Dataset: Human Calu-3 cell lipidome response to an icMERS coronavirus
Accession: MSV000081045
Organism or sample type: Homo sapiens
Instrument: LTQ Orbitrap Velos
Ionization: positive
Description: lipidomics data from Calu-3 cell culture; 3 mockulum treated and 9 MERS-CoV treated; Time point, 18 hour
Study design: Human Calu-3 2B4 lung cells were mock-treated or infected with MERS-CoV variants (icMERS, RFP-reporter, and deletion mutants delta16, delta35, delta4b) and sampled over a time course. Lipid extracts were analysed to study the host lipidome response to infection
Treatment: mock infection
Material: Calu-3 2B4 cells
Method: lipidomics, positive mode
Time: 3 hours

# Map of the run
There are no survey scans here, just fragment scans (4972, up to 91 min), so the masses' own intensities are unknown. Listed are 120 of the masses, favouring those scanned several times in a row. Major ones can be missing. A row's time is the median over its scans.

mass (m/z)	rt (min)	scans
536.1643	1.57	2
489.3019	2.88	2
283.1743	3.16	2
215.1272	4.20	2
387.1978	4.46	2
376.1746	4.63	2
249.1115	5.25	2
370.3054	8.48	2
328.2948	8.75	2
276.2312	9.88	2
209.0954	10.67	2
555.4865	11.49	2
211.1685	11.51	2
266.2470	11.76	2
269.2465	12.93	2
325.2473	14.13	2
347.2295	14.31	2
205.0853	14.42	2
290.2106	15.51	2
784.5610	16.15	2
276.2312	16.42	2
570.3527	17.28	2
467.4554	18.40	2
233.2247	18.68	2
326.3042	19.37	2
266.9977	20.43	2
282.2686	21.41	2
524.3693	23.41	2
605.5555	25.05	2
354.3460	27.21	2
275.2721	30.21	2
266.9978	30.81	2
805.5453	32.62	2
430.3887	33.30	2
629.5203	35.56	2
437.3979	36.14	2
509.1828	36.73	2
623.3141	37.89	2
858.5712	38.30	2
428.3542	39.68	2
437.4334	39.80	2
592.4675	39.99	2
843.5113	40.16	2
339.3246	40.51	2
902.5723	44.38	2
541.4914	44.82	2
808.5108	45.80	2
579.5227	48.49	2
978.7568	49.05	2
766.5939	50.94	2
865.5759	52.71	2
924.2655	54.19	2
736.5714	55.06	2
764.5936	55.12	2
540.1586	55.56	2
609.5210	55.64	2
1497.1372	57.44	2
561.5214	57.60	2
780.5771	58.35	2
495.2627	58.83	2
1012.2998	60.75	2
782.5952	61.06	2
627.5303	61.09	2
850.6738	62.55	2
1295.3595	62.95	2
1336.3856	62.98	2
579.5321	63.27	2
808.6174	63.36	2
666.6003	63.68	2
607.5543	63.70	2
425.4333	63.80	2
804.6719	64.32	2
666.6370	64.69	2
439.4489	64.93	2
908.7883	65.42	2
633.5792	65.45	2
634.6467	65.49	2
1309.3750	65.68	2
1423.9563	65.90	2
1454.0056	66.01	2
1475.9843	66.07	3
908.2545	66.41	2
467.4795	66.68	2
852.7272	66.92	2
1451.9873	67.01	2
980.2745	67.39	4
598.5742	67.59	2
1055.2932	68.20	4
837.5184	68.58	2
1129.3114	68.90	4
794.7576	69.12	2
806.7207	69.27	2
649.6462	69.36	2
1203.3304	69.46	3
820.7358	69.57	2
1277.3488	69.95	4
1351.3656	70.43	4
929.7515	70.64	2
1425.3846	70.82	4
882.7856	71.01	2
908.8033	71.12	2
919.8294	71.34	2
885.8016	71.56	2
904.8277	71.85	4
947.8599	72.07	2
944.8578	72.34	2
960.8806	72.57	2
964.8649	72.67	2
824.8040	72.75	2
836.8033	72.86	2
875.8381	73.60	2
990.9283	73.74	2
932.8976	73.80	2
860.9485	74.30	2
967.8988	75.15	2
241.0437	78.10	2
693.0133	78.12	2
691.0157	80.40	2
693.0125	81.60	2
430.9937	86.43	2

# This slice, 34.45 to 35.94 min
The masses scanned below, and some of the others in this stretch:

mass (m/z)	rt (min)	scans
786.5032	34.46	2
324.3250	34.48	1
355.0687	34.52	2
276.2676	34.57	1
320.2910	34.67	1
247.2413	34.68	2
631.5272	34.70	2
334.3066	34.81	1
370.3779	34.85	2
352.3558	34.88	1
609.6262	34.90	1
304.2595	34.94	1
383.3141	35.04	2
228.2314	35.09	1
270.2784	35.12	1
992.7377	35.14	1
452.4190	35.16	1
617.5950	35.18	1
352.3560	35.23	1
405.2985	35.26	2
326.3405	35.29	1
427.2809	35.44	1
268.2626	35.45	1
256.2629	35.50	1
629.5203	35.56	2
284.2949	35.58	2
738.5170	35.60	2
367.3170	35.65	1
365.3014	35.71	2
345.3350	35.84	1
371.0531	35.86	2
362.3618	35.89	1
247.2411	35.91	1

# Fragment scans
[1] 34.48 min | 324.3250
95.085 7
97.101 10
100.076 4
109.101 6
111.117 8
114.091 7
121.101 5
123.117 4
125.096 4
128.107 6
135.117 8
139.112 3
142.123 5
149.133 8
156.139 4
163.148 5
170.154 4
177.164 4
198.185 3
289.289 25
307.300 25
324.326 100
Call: Likely formula C21H41NO ([M+H]+, ion C21H42NO+).
Fragment ions: 95.085 C7H11+ | 97.101 C7H13+ | 100.076 C5H10NO+ | 109.101 C8H13+ | 111.117 C8H15+ | 114.091 C6H12NO+ | 121.101 C9H13+ | 123.117 C9H15+ | 125.096 C8H13O+ (loss of C13H29N) | 128.107 C7H14NO+ (loss of C14H28) | 135.117 C10H15+ | 139.112 C9H15O+ (loss of C12H27N) | 142.123 C8H16NO+ (loss of C13H26) | 149.133 C11H17+ | 156.139 C9H18NO+ (loss of C12H24) | 163.148 C12H19+ | 170.154 C10H20NO+ (loss of C11H22) | 177.164 C13H21+ | 198.185 C12H24NO+ (loss of C9H18) | 289.289 C21H37+ (loss of H2O + NH3) | 307.300 C21H39O+ (loss of NH3) | 324.326 C21H42NO+ (precursor)

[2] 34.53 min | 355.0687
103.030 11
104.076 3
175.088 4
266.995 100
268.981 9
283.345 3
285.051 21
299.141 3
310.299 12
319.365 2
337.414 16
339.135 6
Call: Likely siloxane background ion. A better scan would help confirm this.

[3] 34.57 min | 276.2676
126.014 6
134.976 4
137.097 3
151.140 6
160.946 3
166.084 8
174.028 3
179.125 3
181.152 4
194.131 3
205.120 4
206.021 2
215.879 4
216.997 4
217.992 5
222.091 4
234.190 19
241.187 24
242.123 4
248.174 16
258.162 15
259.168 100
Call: The ion is C19H34N+. A better scan would help confirm this. Some main peaks are unassigned, so the spectrum may be mixed.

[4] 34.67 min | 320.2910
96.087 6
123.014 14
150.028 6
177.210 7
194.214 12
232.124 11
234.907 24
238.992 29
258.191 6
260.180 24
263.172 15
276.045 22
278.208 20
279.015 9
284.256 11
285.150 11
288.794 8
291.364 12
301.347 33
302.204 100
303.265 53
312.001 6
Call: Best ion formula, uncertain: C19H39NNaO+. This ion alone may not settle the call. Some main peaks are unassigned, so the spectrum may be mixed.

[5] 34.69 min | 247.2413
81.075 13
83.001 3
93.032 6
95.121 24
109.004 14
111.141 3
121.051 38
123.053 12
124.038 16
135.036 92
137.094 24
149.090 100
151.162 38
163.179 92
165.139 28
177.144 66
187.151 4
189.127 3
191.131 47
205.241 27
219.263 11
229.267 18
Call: The ion is C18H31+. A better scan would help confirm this. Some main peaks are unassigned, so the spectrum may be mixed.

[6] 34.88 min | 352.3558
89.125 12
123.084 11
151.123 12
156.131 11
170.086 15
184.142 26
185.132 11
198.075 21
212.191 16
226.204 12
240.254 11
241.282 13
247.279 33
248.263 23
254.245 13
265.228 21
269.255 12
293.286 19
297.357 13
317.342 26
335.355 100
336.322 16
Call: Best ion formula, uncertain: C23H46NO+.

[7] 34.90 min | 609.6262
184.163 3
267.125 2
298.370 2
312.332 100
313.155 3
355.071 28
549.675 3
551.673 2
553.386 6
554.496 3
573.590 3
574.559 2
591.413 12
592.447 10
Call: Likely siloxane background ion. A better scan would help confirm this.

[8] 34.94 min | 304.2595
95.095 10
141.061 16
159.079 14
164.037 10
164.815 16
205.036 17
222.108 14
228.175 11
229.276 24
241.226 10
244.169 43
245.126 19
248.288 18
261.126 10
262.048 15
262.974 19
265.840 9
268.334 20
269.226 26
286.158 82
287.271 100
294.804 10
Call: Best ion formula, uncertain: C18H35NNaO+. This ion alone may not settle the call. Some main peaks are unassigned, so the spectrum may be mixed.

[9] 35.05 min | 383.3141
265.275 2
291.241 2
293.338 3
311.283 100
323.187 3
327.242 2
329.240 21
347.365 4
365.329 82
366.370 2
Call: The ion is C23H43O4+. A better scan would help confirm this. Some main peaks are unassigned, so the spectrum may be mixed.

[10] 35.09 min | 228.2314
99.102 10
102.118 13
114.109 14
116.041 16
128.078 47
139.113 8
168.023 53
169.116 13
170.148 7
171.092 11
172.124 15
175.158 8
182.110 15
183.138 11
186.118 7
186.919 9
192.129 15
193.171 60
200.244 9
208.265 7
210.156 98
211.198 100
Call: Best ion formula, uncertain: C14H30NO+. Some main peaks are unassigned, so the spectrum may be mixed.

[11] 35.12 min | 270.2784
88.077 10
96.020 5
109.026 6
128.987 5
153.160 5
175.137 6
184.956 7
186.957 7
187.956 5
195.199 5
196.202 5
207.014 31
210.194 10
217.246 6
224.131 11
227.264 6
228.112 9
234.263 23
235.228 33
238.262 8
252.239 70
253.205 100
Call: Best ion formula, uncertain: C17H36NO+. A better scan would help confirm this. Some main peaks are unassigned, so the spectrum may be mixed.

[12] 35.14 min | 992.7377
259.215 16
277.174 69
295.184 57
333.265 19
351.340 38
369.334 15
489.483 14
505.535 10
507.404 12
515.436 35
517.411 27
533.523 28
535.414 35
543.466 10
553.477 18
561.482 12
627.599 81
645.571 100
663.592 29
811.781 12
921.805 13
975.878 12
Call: Best ion formula, uncertain: C57H102NO12+. A better scan would help confirm this.

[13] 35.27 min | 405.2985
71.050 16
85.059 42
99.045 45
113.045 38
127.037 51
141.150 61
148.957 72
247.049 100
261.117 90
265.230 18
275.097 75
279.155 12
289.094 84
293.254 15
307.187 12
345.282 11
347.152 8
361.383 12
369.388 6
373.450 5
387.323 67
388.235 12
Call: Best ion formula, uncertain: C25H41O4+. A better scan would help confirm this. Some main peaks are unassigned, so the spectrum may be mixed.

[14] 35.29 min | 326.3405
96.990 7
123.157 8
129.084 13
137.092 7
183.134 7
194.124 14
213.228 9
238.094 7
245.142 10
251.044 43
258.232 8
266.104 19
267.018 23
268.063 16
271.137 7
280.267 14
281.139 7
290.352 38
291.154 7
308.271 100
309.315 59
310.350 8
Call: Best ion formula, uncertain: C21H44NO+.

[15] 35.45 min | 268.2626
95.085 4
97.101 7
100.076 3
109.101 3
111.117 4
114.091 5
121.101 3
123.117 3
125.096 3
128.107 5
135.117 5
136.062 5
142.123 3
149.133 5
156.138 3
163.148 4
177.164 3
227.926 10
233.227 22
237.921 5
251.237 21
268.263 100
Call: Probably FA 17:1 amide, C17H33NO, as [M+H]+.
Fragment ions: 95.085 C7H11+ (loss of C10H23NO) | 97.101 C7H13+ (loss of C10H21NO) | 100.076 C5H10NO+ (loss of C12H24) | 109.101 C8H13+ (loss of C9H21NO) | 111.117 C8H15+ (loss of C9H19NO) | 114.091 C6H12NO+ (loss of C11H22) | 121.101 C9H13+ | 123.117 C9H15+ (loss of C8H19NO) | 125.096 C8H13O+ (loss of C9H21N) | 128.107 C7H14NO+ (loss of C10H20) | 135.117 C10H15+ | 142.123 C8H16NO+ (loss of C9H18) | 156.138 C9H18NO+ (loss of C8H16) | 233.227 C17H29+ (loss of H2O + NH3) | 251.237 C17H31O+ (loss of NH3) | 268.263 C17H34NO+ (precursor)

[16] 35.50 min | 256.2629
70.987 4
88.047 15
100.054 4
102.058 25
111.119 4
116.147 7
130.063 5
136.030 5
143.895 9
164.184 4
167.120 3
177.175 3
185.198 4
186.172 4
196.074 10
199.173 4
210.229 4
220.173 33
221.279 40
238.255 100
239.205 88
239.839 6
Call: Best ion formula, uncertain: C16H34NO+. A better scan would help confirm this. Some main peaks are unassigned, so the spectrum may be mixed.

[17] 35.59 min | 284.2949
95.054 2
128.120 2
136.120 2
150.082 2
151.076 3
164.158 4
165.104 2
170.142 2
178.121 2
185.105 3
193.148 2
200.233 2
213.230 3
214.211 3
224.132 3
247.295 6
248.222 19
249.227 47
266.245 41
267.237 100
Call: Best ion formula, uncertain: C18H38NO+. A better scan would help confirm this. Some main peaks are unassigned, so the spectrum may be mixed.

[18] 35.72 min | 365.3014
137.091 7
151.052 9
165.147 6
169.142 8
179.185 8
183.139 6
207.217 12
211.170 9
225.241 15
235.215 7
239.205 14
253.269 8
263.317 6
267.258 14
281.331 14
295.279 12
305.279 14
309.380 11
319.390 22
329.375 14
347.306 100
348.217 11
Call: Best ion formula, uncertain: C21H42NaO3+. This ion alone may not settle the call. Some main peaks are unassigned, so the spectrum may be mixed.

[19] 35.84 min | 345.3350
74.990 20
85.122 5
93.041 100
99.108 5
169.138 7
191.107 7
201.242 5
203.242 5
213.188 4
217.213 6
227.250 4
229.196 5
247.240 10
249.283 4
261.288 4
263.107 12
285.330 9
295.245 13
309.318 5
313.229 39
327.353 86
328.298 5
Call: Best ion formula, uncertain: C21H45O3+. A better scan would help confirm this. Some main peaks are unassigned, so the spectrum may be mixed.

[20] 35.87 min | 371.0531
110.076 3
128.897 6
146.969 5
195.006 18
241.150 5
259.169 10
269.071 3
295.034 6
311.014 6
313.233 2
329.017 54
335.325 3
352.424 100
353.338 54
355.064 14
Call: Likely metal adduct ion. A better scan would help confirm this.

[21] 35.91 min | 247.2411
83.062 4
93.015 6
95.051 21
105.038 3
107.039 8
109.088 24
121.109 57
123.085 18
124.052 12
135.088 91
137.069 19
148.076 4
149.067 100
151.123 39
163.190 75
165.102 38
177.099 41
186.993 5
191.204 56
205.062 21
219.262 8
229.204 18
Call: The ion is C18H31+. A better scan would help confirm this. Some main peaks are unassigned, so the spectrum may be mixed.

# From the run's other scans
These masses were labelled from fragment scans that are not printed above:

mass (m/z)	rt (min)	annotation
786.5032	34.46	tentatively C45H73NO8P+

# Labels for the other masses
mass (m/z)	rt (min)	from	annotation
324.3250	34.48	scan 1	probably C21H41NO [M+H]+
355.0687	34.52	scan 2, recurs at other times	probably a siloxane background ion (perhaps background, or a peak's tail)
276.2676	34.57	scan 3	probably C19H34N+ (the spectrum may be mixed)
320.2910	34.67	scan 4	tentatively C19H39NNaO+ (the spectrum may be mixed)
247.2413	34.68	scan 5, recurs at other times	probably C18H31+ (the spectrum may be mixed) (perhaps background, or a peak's tail)
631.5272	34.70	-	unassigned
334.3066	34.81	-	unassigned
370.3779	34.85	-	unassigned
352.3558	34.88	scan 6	tentatively C23H46NO+
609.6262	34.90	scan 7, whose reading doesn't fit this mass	unassigned
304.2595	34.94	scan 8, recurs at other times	tentatively C18H35NNaO+ (the spectrum may be mixed) (perhaps background, or a peak's tail)
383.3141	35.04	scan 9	probably C23H43O4+ (the spectrum may be mixed)
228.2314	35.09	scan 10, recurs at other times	tentatively C14H30NO+ (the spectrum may be mixed) (perhaps background, or a peak's tail)
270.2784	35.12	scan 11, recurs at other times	tentatively C17H36NO+ (the spectrum may be mixed) (perhaps background, or a peak's tail)
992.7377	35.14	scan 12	tentatively C57H102NO12+
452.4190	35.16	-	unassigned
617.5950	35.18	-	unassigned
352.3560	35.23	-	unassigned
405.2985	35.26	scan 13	tentatively C25H41O4+ (the spectrum may be mixed)
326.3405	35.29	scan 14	tentatively C21H44NO+
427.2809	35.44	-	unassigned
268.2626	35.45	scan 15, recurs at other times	likely FA 17:1 amide, C17H33NO [M+H]+, usually a lab contaminant (perhaps background, or a peak's tail)
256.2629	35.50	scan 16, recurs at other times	tentatively C16H34NO+ (the spectrum may be mixed) (perhaps background, or a peak's tail)
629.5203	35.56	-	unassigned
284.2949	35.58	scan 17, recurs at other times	tentatively C18H38NO+ (the spectrum may be mixed) (perhaps background, or a peak's tail)
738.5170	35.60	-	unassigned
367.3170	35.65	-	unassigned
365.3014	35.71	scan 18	tentatively C21H42NaO3+ (the spectrum may be mixed)
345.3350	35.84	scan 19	tentatively C21H45O3+ (the spectrum may be mixed)
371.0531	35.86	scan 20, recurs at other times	probably a metal adduct ion (perhaps background, or a peak's tail)
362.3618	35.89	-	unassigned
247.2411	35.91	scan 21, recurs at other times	probably C18H31+ (the spectrum may be mixed) (perhaps background, or a peak's tail)